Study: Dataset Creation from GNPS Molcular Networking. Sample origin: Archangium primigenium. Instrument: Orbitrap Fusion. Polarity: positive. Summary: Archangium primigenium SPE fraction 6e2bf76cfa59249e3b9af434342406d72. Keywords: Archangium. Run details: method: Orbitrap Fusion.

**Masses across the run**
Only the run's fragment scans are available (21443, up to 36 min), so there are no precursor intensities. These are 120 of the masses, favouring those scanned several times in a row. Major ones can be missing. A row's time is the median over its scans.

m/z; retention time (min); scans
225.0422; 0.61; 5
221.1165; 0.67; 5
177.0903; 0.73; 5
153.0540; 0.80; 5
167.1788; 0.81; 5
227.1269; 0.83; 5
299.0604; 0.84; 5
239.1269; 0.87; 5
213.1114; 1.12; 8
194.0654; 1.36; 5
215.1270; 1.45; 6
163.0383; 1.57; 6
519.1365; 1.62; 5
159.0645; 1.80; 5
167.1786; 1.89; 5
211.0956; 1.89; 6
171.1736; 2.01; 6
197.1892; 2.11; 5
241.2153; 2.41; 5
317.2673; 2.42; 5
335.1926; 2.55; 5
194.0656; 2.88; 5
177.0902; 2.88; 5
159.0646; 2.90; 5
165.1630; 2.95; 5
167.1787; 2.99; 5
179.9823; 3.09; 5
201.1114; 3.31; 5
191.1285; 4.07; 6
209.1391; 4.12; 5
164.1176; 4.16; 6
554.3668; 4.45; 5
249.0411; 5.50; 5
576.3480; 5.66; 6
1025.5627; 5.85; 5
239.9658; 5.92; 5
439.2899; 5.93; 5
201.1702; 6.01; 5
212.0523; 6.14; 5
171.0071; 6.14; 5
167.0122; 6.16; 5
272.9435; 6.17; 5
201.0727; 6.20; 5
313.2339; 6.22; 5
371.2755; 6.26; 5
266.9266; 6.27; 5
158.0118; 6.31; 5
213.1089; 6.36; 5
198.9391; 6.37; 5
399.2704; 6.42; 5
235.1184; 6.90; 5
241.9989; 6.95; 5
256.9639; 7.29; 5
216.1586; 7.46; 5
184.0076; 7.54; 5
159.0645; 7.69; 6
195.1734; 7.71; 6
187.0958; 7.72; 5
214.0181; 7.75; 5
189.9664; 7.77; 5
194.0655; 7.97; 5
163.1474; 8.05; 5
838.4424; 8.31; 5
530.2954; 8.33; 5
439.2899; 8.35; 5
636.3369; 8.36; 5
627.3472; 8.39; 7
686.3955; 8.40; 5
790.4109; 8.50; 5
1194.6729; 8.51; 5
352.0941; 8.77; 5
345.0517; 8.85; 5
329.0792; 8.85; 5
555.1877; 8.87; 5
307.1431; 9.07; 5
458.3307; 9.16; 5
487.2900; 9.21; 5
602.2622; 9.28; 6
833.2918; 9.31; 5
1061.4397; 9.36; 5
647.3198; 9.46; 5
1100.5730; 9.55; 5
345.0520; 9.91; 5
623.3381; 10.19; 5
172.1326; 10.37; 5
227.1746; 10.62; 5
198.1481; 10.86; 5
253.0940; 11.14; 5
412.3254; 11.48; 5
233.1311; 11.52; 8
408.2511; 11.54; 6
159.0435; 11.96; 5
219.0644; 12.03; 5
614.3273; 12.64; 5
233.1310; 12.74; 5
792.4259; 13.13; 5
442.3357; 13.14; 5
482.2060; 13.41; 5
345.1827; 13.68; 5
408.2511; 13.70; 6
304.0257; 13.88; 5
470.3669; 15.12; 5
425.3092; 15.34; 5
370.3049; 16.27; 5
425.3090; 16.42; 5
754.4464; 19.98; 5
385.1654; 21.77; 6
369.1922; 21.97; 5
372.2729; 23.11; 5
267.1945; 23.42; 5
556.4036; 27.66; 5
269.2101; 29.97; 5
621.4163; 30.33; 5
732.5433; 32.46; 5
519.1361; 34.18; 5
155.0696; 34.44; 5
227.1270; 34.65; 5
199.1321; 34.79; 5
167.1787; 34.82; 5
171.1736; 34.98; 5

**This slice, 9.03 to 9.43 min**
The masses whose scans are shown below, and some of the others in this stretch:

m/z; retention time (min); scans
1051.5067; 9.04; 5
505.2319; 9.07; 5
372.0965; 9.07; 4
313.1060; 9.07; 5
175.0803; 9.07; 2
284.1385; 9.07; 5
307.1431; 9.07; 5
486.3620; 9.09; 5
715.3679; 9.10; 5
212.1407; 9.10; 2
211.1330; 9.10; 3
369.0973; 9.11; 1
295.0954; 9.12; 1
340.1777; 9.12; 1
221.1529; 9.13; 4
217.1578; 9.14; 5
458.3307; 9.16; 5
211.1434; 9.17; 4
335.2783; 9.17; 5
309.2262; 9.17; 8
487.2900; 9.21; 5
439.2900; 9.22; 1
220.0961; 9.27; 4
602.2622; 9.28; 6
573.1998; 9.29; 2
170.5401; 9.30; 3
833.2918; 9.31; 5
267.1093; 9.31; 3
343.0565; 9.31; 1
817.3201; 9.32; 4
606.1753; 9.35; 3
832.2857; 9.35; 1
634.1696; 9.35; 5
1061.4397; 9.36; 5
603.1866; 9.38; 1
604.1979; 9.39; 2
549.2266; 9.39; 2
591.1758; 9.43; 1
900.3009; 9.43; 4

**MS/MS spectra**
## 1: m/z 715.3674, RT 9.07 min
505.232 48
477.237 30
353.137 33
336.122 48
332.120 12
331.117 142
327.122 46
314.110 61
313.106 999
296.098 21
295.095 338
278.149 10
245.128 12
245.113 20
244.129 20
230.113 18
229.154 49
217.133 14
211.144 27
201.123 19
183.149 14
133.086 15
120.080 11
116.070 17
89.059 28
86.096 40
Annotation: Ranked ion formulas (unconfirmed): C40H51N4O8+ 0.11.

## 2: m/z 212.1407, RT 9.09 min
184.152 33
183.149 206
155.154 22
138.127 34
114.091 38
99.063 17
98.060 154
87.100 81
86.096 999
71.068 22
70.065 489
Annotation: Low-mass fragments fit 98.060 C5H8NO+, 86.096 C5H12N+, 70.065 C4H8N+. Commonly read as 86.096 (leucine or isoleucine immonium), 70.065 (proline immonium), though other structures fit.

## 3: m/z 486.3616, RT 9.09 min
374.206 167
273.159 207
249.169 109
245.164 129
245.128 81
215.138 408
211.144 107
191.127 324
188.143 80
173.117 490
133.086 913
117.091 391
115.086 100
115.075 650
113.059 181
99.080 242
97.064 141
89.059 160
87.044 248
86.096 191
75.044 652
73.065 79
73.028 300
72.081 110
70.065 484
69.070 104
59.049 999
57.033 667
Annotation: Ion formula probably C23H52NO9+. This spectrum alone may not be enough to confirm it. Confidence 0.70.
Peak formulas, by exact mass:
- 57.033 = C3H5O+
- 59.049 = C3H7O+
- 69.070 = C5H9+
- 73.028 = C3H5O2+
- 73.065 = C4H9O+
- 75.044 = C3H7O2+
- 87.044 = C4H7O2+
- 89.059 = C4H9O2+
- 97.064 = C6H9O+
- 99.080 = C6H11O+
- 113.059 = C6H9O2+
- 115.075 = C6H11O2+
- 117.091 = C6H13O2+
- 133.086 = C6H13O3+
- 173.117 = C9H17O3+
- 188.143 = C13H18N+
- 191.127 = C9H19O4+
- 249.169 = C12H25O5+

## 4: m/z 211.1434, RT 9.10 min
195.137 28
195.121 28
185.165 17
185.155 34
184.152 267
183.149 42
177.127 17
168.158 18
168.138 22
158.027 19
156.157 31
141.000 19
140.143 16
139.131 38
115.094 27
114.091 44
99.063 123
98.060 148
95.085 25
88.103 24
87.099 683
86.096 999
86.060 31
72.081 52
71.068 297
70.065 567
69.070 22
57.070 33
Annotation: Ion formula probably C11H19N2O2+. May be an in-source fragment. Confidence 0.84.
Peak formulas, by exact mass:
- 70.065 = C4H8N+
- 72.081 = C4H10N+
- 86.096 = C5H12N+
- 98.060 = C5H8NO+
- 114.091 = C6H12NO+ (loss of C5H7NO)
- 183.149 = C10H19N2O+ (loss of CO)

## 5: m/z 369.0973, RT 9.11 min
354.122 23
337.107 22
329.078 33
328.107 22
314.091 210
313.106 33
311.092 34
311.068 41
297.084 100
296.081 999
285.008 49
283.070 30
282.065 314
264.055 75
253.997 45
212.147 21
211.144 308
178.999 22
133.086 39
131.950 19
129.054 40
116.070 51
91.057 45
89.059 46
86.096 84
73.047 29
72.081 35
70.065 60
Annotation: Low-mass fragments fit 116.070 C5H10NO2+, 86.096 C5H12N+, 70.065 C4H8N+.

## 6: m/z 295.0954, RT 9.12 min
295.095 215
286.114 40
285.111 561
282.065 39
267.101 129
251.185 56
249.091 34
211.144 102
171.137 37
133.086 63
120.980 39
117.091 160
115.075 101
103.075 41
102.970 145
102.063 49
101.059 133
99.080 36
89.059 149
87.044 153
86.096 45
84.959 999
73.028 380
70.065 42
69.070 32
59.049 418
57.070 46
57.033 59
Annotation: Neutral losses: CO to 267.101. Low-mass fragments fit 133.086 C6H13O3+, 117.091 C6H13O2+, 115.075 C6H11O2+, 101.059 C5H9O2+, 89.059 C4H9O2+, 87.044 C4H7O2+, 73.028 C3H5O2+, 59.049 C3H7O+, 57.033 C3H5O+.

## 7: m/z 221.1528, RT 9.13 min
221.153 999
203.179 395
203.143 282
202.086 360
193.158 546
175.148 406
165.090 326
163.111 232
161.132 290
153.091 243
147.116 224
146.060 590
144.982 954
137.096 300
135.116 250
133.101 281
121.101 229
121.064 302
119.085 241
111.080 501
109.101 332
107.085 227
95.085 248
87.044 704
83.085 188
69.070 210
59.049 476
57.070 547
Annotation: Composition C14H21O2+; not identified further. Confidence 1.00.
Peak formulas, by exact mass:
- 57.070 = C4H9+
- 59.049 = C3H7O+
- 69.070 = C5H9+
- 83.085 = C6H11+
- 87.044 = C4H7O2+
- 95.085 = C7H11+
- 107.085 = C8H11+
- 109.101 = C8H13+
- 111.080 = C7H11O+
- 119.085 = C9H11+
- 121.064 = C8H9O+
- 121.101 = C9H13+
- 133.101 = C10H13+ (loss of C4H8O2)
- 135.116 = C10H15+ (loss of C4H6O2)
- 137.096 = C9H13O+ (loss of C5H8O)
- 147.116 = C11H15+ (loss of C3H6O2)
- 153.091 = C9H13O2+ (loss of C5H8)
- 161.132 = C12H17+ (loss of C2H4O2)
- 163.111 = C11H15O+ (loss of C3H6O)
- 165.090 = C10H13O2+ (loss of C4H8)
- 175.148 = C13H19+ (loss of CH2O2)
- 193.158 = C13H21O+ (loss of CO)
- 203.143 = C14H19O+ (loss of H2O)
- 221.153 = precursor

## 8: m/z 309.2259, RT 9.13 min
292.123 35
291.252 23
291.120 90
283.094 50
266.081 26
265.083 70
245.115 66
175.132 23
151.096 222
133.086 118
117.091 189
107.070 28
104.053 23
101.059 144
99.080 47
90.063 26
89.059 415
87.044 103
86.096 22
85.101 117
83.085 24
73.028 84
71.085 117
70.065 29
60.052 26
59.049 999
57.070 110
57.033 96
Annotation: Likely formula C15H32O6 ([M+H]+, ion C15H33O6+). Confidence 0.98.
Peak formulas, by exact mass:
- 57.033 = C3H5O+
- 57.070 = C4H9+
- 59.049 = C3H7O+
- 71.085 = C5H11+
- 73.028 = C3H5O2+
- 85.101 = C6H13+
- 87.044 = C4H7O2+
- 89.059 = C4H9O2+
- 99.080 = C6H11O+
- 101.059 = C5H9O2+
- 117.091 = C6H13O2+
- 133.086 = C6H13O3+
- 151.096 = C6H15O4+

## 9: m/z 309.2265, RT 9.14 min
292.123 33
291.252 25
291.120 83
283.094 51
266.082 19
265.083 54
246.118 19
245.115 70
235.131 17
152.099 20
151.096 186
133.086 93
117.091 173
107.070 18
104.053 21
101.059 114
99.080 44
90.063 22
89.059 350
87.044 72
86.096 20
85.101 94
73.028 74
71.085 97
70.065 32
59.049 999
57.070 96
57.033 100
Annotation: Likely formula C15H32O6 ([M+H]+, ion C15H33O6+). Confidence 0.98. Class: Organooxygen compounds.
Peak formulas, by exact mass:
- 57.033 = C3H5O+
- 57.070 = C4H9+
- 59.049 = C3H7O+
- 71.085 = C5H11+
- 73.028 = C3H5O2+
- 85.101 = C6H13+
- 87.044 = C4H7O2+
- 89.059 = C4H9O2+
- 99.080 = C6H11O+
- 101.059 = C5H9O2+
- 117.091 = C6H13O2+
- 133.086 = C6H13O3+
- 151.096 = C6H15O4+

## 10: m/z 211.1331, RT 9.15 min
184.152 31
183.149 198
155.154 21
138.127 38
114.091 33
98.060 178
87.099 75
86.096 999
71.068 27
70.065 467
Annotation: Low-mass fragments fit 86.096 C5H12N+. Commonly read as 86.096 (leucine or isoleucine immonium), though other structures fit.

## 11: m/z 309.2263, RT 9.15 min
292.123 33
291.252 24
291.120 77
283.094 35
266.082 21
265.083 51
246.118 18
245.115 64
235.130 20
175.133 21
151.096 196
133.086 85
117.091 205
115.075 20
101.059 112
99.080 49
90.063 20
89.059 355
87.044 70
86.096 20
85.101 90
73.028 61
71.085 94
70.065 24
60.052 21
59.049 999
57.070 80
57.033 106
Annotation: Likely formula C15H32O6 ([M+H]+, ion C15H33O6+). Confidence 0.98. Class: Organooxygen compounds.
Peak formulas, by exact mass:
- 57.033 = C3H5O+
- 57.070 = C4H9+
- 59.049 = C3H7O+
- 71.085 = C5H11+
- 73.028 = C3H5O2+
- 85.101 = C6H13+
- 87.044 = C4H7O2+
- 89.059 = C4H9O2+
- 99.080 = C6H11O+
- 101.059 = C5H9O2+
- 117.091 = C6H13O2+
- 133.086 = C6H13O3+
- 151.096 = C6H15O4+

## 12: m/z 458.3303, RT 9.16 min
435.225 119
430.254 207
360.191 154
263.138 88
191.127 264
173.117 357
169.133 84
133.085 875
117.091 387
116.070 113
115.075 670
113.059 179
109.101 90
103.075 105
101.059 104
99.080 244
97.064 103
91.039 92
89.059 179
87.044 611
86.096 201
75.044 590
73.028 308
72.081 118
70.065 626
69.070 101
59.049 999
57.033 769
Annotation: Low-mass fragments fit 173.117 C9H17O3+, 169.133 C9H17N2O+, 133.085 C6H13O3+, 117.091 C6H13O2+, 116.070 C5H10NO2+, 115.075 C6H11O2+, 113.059 C6H9O2+, 109.101 C8H13+, 103.075 C5H11O2+, 101.059 C5H9O2+, 99.080 C6H11O+, 97.064 C6H9O+, 91.039 C3H7O3+, 89.059 C4H9O2+, 87.044 C4H7O2+, 86.096 C5H12N+, 75.044 C3H7O2+, 73.028 C3H5O2+, 72.081 C4H10N+, 70.065 C4H8N+, 69.070 C5H9+, 59.049 C3H7O+, 57.033 C3H5O+. Commonly read as 133.085 (polyethylene glycol unit), 89.059 (polyethylene glycol unit), 86.096 (leucine or isoleucine immonium), though other structures fit.

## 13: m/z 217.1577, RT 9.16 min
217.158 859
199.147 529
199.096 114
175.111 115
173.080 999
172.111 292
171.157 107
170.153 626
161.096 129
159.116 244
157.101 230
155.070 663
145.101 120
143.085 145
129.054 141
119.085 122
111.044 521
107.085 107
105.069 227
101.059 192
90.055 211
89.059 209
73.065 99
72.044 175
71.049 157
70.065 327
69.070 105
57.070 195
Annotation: Neutral losses: H2O to 199.147, C3H6 to 175.111, C4H8 to 161.096. Low-mass fragments fit 172.111 C12H14N+, 159.116 C12H15+, 157.101 C12H13+, 145.101 C11H13+, 143.085 C11H11+, 119.085 C9H11+, 107.085 C8H11+, 105.069 C8H9+, 73.065 C4H9O+, 71.049 C4H7O+, 69.070 C5H9+, 57.070 C4H9+.

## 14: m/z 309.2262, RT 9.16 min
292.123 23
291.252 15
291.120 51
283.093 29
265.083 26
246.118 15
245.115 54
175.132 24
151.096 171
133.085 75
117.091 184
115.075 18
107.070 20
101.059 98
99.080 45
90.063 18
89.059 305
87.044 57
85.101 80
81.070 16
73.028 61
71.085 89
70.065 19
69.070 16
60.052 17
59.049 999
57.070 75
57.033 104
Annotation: Likely formula C15H32O6 ([M+H]+, ion C15H33O6+). Confidence 0.98.
Peak formulas, by exact mass:
- 57.033 = C3H5O+
- 57.070 = C4H9+
- 59.049 = C3H7O+
- 71.085 = C5H11+
- 73.028 = C3H5O2+
- 85.101 = C6H13+
- 87.044 = C4H7O2+
- 89.059 = C4H9O2+
- 99.080 = C6H11O+
- 101.059 = C5H9O2+
- 117.091 = C6H13O2+
- 133.085 = C6H13O3+
- 151.096 = C6H15O4+

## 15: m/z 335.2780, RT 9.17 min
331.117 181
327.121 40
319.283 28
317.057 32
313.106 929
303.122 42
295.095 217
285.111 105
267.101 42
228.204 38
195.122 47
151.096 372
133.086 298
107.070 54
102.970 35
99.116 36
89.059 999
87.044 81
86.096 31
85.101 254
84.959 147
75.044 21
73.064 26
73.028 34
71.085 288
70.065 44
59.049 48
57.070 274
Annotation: Tentatively 2-[2-[2-(2-decoxyethoxy)ethoxy]ethoxy]ethanol, CCCCCCCCCCOCCOCCOCCOCCO or a related isomer (C18H38O5, [M+H]+). Confidence 0.51.
Candidates for C18H38O5 [M+H]+, with the chance of each:
- 2-[2-[2-(2-decoxyethoxy)ethoxy]ethoxy]ethanol, CCCCCCCCCCOCCOCCOCCOCCO (23%)
- not listed (77%)
Peak formulas, by exact mass:
- 57.070 = C4H9+
- 59.049 = C3H7O+
- 71.085 = C5H11+
- 85.101 = C6H13+
- 87.044 = C4H7O2+
- 107.070 = C4H11O3+
- 151.096 = C6H15O4+
- 195.122 = C8H19O5+

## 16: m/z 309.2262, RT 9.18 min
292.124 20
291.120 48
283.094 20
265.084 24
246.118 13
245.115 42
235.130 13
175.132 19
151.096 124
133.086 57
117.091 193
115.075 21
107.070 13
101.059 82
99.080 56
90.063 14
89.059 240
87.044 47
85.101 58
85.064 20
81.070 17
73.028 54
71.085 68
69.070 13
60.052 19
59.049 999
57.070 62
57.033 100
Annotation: Likely formula C15H32O6 ([M+H]+, ion C15H33O6+). Confidence 0.98.
Candidates for C15H32O6 [M+H]+, with the chance of each:
- PPG (5), CC(O)COC(C)COC(C)COC(C)COC(C)CO (20%)
- CC(O)COC(C)COCC(C)OCC(C)OCC(C)O (5%)
- not listed (75%)
Peak formulas, by exact mass:
- 57.033 = C3H5O+
- 57.070 = C4H9+
- 59.049 = C3H7O+
- 71.085 = C5H11+
- 73.028 = C3H5O2+
- 85.101 = C6H13+
- 87.044 = C4H7O2+
- 89.059 = C4H9O2+
- 99.080 = C6H11O+
- 101.059 = C5H9O2+
- 117.091 = C6H13O2+
- 133.086 = C6H13O3+
- 151.096 = C6H15O4+

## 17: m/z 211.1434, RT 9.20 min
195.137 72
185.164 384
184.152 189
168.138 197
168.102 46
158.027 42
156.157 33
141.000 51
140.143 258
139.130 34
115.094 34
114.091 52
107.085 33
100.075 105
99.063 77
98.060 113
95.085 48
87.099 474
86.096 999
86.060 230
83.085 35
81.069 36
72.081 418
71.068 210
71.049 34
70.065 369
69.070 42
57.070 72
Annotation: Composition C11H19N2O2+; not identified further. Confidence 1.00. Class: Carboxylic acids and derivatives.
Candidates for C11H18N2O2 [M+H]+, with the chance of each:
- Cyclo(proline-leucine), CC(C)CC1NC(=O)C2CCCN2C1=O (22%)
- not listed (78%)
Peak formulas, by exact mass:
- 57.070 = C4H9+
- 69.070 = C5H9+
- 70.065 = C4H8N+
- 72.081 = C4H10N+
- 86.060 = C4H8NO+
- 86.096 = C5H12N+
- 95.085 = C7H11+
- 98.060 = C5H8NO+
- 100.075 = C5H10NO+
- 114.091 = C6H12NO+ (loss of C5H7NO)
- 140.143 = C9H18N+ (loss of C2HNO2)
- 168.102 = C9H14NO2+ (loss of C2H5N)
- 168.138 = C10H18NO+ (loss of HNCO)

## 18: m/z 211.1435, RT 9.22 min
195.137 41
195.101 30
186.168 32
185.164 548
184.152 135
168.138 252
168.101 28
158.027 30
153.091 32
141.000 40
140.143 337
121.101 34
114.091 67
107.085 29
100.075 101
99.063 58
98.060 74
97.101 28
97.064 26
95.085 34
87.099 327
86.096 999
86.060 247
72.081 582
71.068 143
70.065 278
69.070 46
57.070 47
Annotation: Composition C11H19N2O2+; not identified further. Confidence 1.00.
Candidates for C11H18N2O2 [M+H]+, with the chance of each:
- Cyclo(proline-leucine), CC(C)CC1NC(=O)C2CCCN2C1=O (22%)
- not listed (78%)
Peak formulas, by exact mass:
- 57.070 = C4H9+
- 69.070 = C5H9+
- 70.065 = C4H8N+
- 72.081 = C4H10N+
- 86.060 = C4H8NO+
- 86.096 = C5H12N+
- 98.060 = C5H8NO+
- 100.075 = C5H10NO+
- 114.091 = C6H12NO+ (loss of C5H7NO)
- 140.143 = C9H18N+ (loss of C2HNO2)
- 168.138 = C10H18NO+ (loss of HNCO)

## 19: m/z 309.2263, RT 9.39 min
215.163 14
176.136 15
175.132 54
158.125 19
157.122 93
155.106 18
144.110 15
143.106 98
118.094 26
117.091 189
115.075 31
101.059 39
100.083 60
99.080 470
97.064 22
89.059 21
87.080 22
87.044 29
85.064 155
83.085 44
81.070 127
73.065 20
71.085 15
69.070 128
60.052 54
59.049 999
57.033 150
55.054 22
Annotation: Tentative: PPG (5) (C15H32O6, [M+H]+), CC(O)COC(C)COC(C)COC(C)COC(C)CO, or a close isomer.
Peak formulas, by exact mass:
- 57.033 = C3H5O+
- 59.049 = C3H7O+
- 99.080 = C6H11O+
- 115.075 = C6H11O2+
- 117.091 = C6H13O2+
- 175.132 = C9H19O3+

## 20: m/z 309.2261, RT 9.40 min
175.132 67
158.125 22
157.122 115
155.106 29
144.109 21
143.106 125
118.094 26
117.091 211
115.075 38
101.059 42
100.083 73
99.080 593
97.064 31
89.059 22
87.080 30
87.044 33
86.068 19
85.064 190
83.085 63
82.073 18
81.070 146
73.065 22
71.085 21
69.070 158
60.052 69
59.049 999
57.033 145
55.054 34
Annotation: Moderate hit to PPG (5), CC(COC(C)COC(C)COC(C)CO)OCC(C)O; C15H32O6 as [M+H]+. The formula is firmer than the structure.
Peak formulas, by exact mass:
- 57.033 = C3H5O+
- 59.049 = C3H7O+
- 99.080 = C6H11O+
- 115.075 = C6H11O2+
- 117.091 = C6H13O2+
- 175.132 = C9H19O3+

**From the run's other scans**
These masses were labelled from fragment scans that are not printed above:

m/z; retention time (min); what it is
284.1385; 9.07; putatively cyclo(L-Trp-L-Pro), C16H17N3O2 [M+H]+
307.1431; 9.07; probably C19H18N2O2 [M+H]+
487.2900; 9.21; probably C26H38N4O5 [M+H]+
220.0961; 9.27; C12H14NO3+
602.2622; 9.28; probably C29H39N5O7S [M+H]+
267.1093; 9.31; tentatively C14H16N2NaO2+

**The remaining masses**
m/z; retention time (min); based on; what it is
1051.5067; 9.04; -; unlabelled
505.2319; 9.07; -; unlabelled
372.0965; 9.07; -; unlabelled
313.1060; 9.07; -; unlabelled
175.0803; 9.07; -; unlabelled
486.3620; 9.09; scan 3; tentatively C23H52NO9+
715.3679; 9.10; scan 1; unlabelled
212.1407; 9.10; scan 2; unlabelled
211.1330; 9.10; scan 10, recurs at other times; unlabelled (perhaps background, or a peak's tail)
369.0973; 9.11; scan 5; unlabelled
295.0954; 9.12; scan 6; unlabelled
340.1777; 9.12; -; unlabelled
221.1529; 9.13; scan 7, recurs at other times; C14H21O2+ (perhaps background, or a peak's tail)
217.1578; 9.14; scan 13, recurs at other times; unlabelled (perhaps background, or a peak's tail)
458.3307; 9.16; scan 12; unlabelled
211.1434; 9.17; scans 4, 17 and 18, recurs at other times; tentatively C11H19N2O2+ (perhaps background, or a peak's tail)
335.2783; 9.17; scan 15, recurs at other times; tentatively 2-[2-[2-(2-decoxyethoxy)ethoxy]ethoxy]ethanol or an isomer, C18H38O5 [M+H]+, usually a lab contaminant (perhaps background, or a peak's tail)
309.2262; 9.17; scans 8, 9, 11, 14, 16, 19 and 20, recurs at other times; tentatively PPG (5) or an isomer, C15H32O6 [M+H]+, usually a lab contaminant (perhaps background, or a peak's tail)
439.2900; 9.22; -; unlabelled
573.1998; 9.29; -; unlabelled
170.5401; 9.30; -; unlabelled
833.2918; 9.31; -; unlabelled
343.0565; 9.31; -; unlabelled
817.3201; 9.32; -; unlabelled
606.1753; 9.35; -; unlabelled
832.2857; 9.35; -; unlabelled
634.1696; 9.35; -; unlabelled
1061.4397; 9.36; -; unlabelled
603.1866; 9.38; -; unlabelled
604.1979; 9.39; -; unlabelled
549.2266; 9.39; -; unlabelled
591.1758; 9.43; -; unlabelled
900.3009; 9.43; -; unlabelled